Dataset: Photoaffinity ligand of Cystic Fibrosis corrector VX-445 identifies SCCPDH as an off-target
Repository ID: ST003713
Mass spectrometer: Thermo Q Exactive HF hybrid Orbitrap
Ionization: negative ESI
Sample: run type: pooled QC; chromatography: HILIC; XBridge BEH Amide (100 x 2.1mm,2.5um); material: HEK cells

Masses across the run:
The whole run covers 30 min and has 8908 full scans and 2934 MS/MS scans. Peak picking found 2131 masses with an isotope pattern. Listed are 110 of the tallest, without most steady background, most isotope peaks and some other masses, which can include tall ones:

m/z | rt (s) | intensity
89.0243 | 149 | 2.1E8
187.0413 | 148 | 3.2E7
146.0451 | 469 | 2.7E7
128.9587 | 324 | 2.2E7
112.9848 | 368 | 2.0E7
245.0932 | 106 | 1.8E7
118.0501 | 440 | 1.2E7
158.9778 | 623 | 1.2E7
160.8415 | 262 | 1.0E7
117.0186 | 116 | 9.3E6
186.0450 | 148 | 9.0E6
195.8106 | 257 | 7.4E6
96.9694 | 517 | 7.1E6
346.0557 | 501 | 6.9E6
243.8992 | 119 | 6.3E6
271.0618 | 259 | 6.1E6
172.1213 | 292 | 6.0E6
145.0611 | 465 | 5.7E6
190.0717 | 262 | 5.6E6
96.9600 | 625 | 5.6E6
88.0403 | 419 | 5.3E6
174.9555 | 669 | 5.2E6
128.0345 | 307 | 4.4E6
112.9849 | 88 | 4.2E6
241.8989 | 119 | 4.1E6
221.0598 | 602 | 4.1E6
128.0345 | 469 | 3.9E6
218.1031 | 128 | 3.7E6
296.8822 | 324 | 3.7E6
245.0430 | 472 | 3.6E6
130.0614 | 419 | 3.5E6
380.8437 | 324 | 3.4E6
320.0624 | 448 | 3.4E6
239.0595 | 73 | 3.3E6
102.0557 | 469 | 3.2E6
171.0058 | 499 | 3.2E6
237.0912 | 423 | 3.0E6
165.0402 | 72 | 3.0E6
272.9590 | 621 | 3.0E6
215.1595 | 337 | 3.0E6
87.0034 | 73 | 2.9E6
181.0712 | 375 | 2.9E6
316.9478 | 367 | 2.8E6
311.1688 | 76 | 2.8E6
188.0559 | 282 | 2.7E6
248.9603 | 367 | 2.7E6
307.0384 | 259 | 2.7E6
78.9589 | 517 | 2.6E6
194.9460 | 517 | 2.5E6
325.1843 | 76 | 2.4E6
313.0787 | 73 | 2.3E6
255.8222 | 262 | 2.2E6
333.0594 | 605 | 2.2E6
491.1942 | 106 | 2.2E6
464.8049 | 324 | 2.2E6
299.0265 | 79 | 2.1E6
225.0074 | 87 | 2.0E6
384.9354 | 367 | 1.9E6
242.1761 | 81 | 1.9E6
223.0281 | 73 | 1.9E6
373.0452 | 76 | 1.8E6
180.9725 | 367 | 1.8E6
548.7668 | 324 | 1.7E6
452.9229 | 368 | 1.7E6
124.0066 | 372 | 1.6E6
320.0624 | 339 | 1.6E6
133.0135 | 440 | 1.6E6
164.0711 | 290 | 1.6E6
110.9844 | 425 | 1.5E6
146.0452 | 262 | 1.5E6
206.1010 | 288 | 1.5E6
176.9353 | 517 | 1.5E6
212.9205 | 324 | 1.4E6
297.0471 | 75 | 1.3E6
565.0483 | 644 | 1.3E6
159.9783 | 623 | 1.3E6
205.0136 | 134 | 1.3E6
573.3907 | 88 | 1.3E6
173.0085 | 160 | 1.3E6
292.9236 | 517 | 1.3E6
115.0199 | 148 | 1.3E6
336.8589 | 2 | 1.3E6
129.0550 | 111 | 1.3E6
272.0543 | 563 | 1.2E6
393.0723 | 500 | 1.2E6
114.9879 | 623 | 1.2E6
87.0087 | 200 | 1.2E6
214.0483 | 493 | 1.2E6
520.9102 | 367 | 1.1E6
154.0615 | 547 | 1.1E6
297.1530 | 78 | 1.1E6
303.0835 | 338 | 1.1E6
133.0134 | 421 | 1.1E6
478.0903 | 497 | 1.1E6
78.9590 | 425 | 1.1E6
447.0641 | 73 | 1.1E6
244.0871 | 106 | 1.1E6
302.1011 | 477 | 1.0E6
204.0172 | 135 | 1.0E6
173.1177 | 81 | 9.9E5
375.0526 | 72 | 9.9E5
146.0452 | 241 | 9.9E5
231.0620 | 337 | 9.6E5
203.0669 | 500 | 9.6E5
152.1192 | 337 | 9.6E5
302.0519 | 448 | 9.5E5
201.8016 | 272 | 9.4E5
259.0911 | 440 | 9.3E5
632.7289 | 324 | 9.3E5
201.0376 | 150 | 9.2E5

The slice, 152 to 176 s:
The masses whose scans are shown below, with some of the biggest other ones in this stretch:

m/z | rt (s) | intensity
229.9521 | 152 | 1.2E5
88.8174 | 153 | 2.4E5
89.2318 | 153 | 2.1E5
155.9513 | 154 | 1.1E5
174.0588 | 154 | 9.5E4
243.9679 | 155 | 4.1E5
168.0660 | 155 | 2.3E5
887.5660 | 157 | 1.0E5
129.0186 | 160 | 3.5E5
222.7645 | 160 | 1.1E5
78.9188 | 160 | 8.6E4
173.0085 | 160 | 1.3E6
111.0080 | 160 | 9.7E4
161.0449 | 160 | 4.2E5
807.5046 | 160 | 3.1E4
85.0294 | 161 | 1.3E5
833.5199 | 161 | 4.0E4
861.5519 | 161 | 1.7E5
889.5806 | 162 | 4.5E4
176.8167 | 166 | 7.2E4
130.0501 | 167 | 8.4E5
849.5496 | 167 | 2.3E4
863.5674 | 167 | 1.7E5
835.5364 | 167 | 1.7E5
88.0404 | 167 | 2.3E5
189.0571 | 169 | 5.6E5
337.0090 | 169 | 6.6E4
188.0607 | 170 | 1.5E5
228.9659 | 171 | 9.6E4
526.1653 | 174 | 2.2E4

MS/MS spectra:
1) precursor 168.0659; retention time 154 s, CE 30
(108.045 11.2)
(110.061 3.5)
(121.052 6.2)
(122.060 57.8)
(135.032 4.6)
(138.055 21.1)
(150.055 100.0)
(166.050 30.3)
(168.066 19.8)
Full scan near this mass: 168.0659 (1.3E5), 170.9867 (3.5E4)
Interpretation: pyridoxine, C8H11NO3, [M-H]-, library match (level 2). SMILES C(O)c1cnc(C)c(O)c1CO. (Organoheterocyclic compounds > Pyridines and derivatives).
Peaks:
  108.045 = C6H6NO- (C2H4O2 lost)
  110.061 = C6H8NO- (C2H2O2 lost)
  122.060 = C7H8NO- (CH2O2 lost)
  138.055 = C7H8NO2- (CH2O lost)
  150.055 = C8H8NO2- (H2O lost)
  168.066 = precursor

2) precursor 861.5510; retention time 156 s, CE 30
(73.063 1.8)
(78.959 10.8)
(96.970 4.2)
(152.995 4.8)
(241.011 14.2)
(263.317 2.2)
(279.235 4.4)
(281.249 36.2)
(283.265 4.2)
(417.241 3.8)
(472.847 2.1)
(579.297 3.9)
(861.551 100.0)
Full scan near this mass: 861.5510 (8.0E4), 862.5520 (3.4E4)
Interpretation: phosphatidylinositol; PI 18:1_18:1; C45H83O13P; [M-H]-.
Peaks:
  78.959 = O3P-
  96.970 = H2O4P-
  152.995 = C3H6O5P-
  241.011 = C6H10O8P-
  279.235 = C18H31O2-
  281.249 = C18H33O2-
  283.265 = C18H35O2-
  861.551 = precursor

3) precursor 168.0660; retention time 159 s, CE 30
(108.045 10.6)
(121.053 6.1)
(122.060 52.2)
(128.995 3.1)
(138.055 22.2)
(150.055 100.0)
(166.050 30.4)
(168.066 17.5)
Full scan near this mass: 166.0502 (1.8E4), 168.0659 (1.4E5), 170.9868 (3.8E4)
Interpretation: Putatively pyridoxine (C8H11NO3, [M-H]-): Cc1ncc(CO)c(CO)c1O. Belongs to Organoheterocyclic compounds / Pyridines and derivatives.
Peaks:
  108.045 = C6H6NO- (C2H4O2 lost)
  122.060 = C7H8NO- (CH2O2 lost)
  138.055 = C7H8NO2- (CH2O lost)
  150.055 = C8H8NO2- (H2O lost)
  168.066 = precursor

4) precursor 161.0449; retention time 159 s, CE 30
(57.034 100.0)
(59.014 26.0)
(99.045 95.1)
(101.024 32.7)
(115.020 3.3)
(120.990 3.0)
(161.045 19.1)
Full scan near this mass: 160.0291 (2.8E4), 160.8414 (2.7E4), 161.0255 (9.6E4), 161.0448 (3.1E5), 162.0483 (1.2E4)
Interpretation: Composition C6H9O5-; not identified further. Class: Fatty Acyls.
Peaks:
  57.034 = C3H5O-
  59.014 = C2H3O2-
  99.045 = C5H7O2- (CH2O3 lost)
  101.024 = C4H5O3- (C2H4O2 lost)
  161.045 = precursor

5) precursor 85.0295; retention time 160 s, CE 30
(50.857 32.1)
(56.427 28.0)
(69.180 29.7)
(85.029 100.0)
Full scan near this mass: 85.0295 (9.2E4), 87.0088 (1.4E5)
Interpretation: Best ion formula, uncertain: C4H5O2-. Possibly formed in the source.

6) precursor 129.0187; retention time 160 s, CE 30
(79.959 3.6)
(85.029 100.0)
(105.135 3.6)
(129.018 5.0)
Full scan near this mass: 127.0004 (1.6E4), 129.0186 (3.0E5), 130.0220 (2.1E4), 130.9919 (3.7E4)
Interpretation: C5H5O4-; most likely C5H6O4 as [M-H]-. No structure assigned.
Peaks:
  85.029 = C4H5O2- (CO2 lost)
  129.018 = precursor

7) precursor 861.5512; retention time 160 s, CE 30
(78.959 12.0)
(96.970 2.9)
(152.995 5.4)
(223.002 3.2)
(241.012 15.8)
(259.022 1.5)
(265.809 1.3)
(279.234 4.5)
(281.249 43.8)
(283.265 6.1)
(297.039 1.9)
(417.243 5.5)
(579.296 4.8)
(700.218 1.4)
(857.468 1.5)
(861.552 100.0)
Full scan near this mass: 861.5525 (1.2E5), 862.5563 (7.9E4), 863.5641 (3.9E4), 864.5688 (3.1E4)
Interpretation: Level 3: PI 18:1_18:1 | C45H83O13P | [M-H]-.
Peaks:
  78.959 = O3P-
  96.970 = H2O4P-
  152.995 = C3H6O5P-
  279.234 = C18H31O2-
  281.249 = C18H33O2-
  283.265 = C18H35O2-
  861.552 = precursor

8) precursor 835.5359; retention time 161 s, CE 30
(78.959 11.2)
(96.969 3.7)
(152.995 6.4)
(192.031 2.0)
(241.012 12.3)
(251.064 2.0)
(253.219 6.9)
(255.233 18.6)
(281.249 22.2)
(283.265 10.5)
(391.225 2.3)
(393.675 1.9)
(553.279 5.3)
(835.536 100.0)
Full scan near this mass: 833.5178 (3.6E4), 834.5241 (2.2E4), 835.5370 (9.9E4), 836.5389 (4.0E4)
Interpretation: Level 3: PI 34:1 | C43H81O13P | [M-H]-.
Peaks:
  78.959 = O3P-
  96.969 = H2O4P-
  152.995 = C3H6O5P-
  253.219 = C16H29O2-
  255.233 = C16H31O2-
  281.249 = C18H33O2-
  283.265 = C18H35O2-
  553.279 = C25H46O11P-
  835.536 = precursor

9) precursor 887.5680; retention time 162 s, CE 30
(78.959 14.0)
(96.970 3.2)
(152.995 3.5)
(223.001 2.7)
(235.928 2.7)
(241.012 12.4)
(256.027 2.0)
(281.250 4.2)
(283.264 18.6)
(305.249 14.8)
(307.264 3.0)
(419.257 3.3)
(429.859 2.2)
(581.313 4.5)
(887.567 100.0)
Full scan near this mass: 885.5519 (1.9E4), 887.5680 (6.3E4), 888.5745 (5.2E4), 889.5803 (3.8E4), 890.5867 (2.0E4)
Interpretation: The fragments point to phosphatidylinositol: PI 18:0_20:3, C47H85O13P, [M-H]-.
Peaks:
  78.959 = O3P-
  96.970 = H2O4P-
  152.995 = C3H6O5P-
  223.001 = C6H8O7P-
  281.250 = C18H33O2-
  283.264 = C18H35O2-
  305.249 = C20H33O2-
  307.264 = C20H35O2-
  887.567 = precursor

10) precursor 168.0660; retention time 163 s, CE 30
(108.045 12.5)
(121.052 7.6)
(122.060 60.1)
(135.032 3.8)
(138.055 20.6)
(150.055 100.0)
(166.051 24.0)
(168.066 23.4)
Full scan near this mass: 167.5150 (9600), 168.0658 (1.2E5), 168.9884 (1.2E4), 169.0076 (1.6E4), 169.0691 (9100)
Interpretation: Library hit: pyridoxine; C8H11NO3; [M-H]-; Cc1ncc(CO)c(CO)c1O. Class: Organoheterocyclic compounds > Pyridines and derivatives.
Peaks:
  108.045 = C6H6NO- (C2H4O2 lost)
  122.060 = C7H8NO- (CH2O2 lost)
  138.055 = C7H8NO2- (CH2O lost)
  150.055 = C8H8NO2- (H2O lost)
  168.066 = precursor

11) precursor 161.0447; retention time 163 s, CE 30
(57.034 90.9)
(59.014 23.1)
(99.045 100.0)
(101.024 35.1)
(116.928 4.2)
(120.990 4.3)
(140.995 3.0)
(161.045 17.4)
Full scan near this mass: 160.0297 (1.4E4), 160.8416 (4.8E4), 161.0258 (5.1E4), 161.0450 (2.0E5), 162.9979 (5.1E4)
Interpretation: Composition C6H9O5-; not identified further. Class: Fatty Acyls.
Peaks:
  57.034 = C3H5O-
  59.014 = C2H3O2-
  99.045 = C5H7O2- (CH2O3 lost)
  101.024 = C4H5O3- (C2H4O2 lost)
  161.045 = precursor

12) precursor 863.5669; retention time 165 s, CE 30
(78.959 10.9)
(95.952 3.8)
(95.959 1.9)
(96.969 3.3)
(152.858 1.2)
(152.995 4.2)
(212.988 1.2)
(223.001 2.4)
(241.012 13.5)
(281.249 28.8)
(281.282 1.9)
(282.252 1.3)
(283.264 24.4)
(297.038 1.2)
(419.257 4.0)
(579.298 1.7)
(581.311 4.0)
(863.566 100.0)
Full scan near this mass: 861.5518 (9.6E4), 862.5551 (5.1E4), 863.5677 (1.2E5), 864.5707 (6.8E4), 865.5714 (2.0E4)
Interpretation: Level 3: PI 18:0_18:1 | C45H85O13P | [M-H]-.
Peaks:
  78.959 = O3P-
  96.969 = H2O4P-
  152.995 = C3H6O5P-
  223.001 = C6H8O7P-
  281.249 = C18H33O2-
  281.282 = C19H37O-
  283.264 = C18H35O2-
  863.566 = precursor

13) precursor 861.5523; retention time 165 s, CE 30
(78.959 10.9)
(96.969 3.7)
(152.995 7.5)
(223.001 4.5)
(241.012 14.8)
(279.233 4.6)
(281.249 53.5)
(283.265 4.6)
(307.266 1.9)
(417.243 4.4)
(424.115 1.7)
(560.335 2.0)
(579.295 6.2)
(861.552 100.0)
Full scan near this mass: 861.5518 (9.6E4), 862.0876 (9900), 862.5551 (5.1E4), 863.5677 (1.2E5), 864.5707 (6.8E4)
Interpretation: Level 3: PI 18:1_18:1 | C45H83O13P | [M-H]-.
Peaks:
  78.959 = O3P-
  96.969 = H2O4P-
  152.995 = C3H6O5P-
  279.233 = C18H31O2-
  281.249 = C18H33O2-
  283.265 = C18H35O2-
  579.295 = C27H48O11P-
  861.552 = precursor

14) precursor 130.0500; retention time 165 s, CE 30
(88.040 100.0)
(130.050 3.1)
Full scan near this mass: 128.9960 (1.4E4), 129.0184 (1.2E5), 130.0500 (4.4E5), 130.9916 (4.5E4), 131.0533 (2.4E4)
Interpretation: Composition C5H8NO3-; not identified further.
Peaks:
  88.040 = C3H6NO2- (C2H2O lost)
  130.050 = precursor

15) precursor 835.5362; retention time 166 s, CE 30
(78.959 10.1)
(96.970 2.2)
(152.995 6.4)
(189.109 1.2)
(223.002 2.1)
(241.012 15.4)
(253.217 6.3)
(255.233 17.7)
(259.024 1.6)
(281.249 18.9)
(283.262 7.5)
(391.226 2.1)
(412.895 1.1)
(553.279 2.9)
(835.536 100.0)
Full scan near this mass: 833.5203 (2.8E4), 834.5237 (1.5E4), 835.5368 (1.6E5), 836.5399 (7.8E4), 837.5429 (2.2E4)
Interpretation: Fragments are those of a phosphatidylinositol. Mass fits PI 34:1, C43H81O13P, as [M-H]-.
Peaks:
  78.959 = O3P-
  96.970 = H2O4P-
  152.995 = C3H6O5P-
  253.217 = C16H29O2-
  255.233 = C16H31O2-
  281.249 = C18H33O2-
  283.262 = C18H35O2-
  553.279 = C25H46O11P-
  835.536 = precursor

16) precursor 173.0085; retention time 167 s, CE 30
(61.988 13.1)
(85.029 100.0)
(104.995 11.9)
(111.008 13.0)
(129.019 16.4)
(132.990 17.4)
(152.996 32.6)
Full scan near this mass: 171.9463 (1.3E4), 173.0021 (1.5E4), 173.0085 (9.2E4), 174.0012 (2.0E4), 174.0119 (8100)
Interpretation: Composition C6H5O6-; not identified further.
Peaks:
  85.029 = C4H5O2- (C2O4 lost)
  111.008 = C5H3O3- (CH2O3 lost)
  129.019 = C5H5O4- (CO2 lost)

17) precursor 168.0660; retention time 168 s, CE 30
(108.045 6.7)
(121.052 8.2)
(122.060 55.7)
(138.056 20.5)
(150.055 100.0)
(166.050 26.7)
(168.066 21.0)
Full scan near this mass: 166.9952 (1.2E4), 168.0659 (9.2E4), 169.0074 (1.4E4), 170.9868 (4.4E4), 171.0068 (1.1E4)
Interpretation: Putatively pyridoxine (C8H11NO3, [M-H]-): Cc1ncc(CO)c(CO)c1O. Compound class: Pyridines and derivatives.
Peaks:
  108.045 = C6H6NO- (C2H4O2 lost)
  122.060 = C7H8NO- (CH2O2 lost)
  138.056 = C7H8NO2- (CH2O lost)
  150.055 = C8H8NO2- (H2O lost)
  168.066 = precursor

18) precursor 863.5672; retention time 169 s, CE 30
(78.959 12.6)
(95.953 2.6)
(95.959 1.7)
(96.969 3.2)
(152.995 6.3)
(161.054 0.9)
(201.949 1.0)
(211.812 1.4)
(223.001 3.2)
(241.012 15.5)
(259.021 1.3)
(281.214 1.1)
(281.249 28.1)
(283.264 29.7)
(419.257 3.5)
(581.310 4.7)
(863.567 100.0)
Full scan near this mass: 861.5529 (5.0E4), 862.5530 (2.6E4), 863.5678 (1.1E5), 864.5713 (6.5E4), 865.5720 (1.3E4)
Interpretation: [M-H]- of PI 18:0_18:1, C45H85O13P (rule-based lipid annotation). Double-bond positions are not determined.
Peaks:
  78.959 = O3P-
  96.969 = H2O4P-
  152.995 = C3H6O5P-
  223.001 = C6H8O7P-
  281.249 = C18H33O2-
  283.264 = C18H35O2-
  581.310 = C27H50O11P-
  863.567 = precursor

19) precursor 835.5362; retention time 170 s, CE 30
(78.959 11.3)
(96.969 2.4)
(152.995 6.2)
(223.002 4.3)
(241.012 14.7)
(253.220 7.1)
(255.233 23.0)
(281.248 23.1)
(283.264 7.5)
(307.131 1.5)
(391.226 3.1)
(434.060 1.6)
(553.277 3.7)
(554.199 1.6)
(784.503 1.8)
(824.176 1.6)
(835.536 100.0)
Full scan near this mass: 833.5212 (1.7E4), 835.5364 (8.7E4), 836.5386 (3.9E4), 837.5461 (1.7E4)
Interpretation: PI 16:0_18:1, C43H81O13P, [M-H]-; phosphatidylinositol by its class-specific fragments.
Peaks:
  78.959 = O3P-
  96.969 = H2O4P-
  152.995 = C3H6O5P-
  255.233 = C16H31O2-
  281.248 = C18H33O2-
  283.264 = C18H35O2-
  553.277 = C25H46O11P-
  835.536 = precursor

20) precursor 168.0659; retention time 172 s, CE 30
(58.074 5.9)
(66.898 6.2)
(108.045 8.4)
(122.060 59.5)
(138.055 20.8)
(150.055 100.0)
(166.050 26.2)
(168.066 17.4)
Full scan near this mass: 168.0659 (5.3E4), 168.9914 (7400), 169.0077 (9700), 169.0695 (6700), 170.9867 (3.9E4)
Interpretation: C8H11NO3, seen as [M-H]-. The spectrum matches pyridoxine, OCc1cnc(C)c(O)c1CO (MSI level 2). Class: Organoheterocyclic compounds > Pyridines and derivatives.
Peaks:
  108.045 = C6H6NO- (C2H4O2 lost)
  122.060 = C7H8NO- (CH2O2 lost)
  138.055 = C7H8NO2- (CH2O lost)
  150.055 = C8H8NO2- (H2O lost)
  168.066 = precursor

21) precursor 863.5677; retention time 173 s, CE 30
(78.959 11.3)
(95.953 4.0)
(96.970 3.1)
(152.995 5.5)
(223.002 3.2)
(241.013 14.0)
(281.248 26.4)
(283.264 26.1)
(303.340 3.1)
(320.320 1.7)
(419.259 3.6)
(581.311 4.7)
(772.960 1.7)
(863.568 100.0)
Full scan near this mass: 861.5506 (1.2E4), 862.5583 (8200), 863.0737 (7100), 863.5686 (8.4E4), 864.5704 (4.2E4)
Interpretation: Lipid: PI 18:0_18:1 (C45H85O13P, [M-H]-).
Peaks:
  78.959 = O3P-
  96.970 = H2O4P-
  152.995 = C3H6O5P-
  281.248 = C18H33O2-
  283.264 = C18H35O2-
  863.568 = precursor

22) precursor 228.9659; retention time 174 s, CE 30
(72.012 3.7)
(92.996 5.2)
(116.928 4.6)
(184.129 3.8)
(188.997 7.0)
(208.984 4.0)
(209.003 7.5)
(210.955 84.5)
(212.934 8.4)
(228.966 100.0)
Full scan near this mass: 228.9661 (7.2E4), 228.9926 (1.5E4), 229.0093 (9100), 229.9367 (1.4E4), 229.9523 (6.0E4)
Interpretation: Likely inorganic or metal-containing ion.

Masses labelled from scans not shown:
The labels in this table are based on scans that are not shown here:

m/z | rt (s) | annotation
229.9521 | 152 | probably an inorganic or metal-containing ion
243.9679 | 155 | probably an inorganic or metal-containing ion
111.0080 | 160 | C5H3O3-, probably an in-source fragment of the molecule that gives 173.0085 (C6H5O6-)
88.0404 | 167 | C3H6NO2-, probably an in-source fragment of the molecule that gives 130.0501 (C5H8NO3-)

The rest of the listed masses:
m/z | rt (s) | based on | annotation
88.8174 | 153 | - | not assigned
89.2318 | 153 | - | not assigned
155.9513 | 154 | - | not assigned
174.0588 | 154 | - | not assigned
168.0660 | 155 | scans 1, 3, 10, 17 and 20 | putatively pyridoxine, C8H11NO3 [M-H]-
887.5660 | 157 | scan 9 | PI 18:0_20:3, C47H85O13P [M-H]-
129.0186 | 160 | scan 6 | probably C5H6O4 [M-H]-
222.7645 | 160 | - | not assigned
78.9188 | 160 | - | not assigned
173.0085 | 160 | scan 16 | C6H5O6-
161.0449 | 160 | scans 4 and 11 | C6H9O5-
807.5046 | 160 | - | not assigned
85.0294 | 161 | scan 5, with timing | C4H5O2-, probably an in-source fragment of the molecule that gives 129.0186 (C5H6O4)
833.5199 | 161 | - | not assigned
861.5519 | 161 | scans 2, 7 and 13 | PI 18:1_18:1, C45H83O13P [M-H]-
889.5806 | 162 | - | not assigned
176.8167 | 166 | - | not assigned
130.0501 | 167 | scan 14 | C5H8NO3-
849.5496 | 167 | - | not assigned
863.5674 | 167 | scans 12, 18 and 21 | PI 18:0_18:1, C45H85O13P [M-H]-
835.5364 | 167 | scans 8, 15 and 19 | PI 34:1, C43H81O13P [M-H]-
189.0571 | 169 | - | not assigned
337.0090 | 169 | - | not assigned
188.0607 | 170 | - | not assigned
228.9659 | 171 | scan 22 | probably an inorganic or metal-containing ion
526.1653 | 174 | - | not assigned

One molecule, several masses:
- At 160 s, 2 masses probably come from one molecule, C5H6O4: 129.0186 [M-H]- and 85.0294 fragment.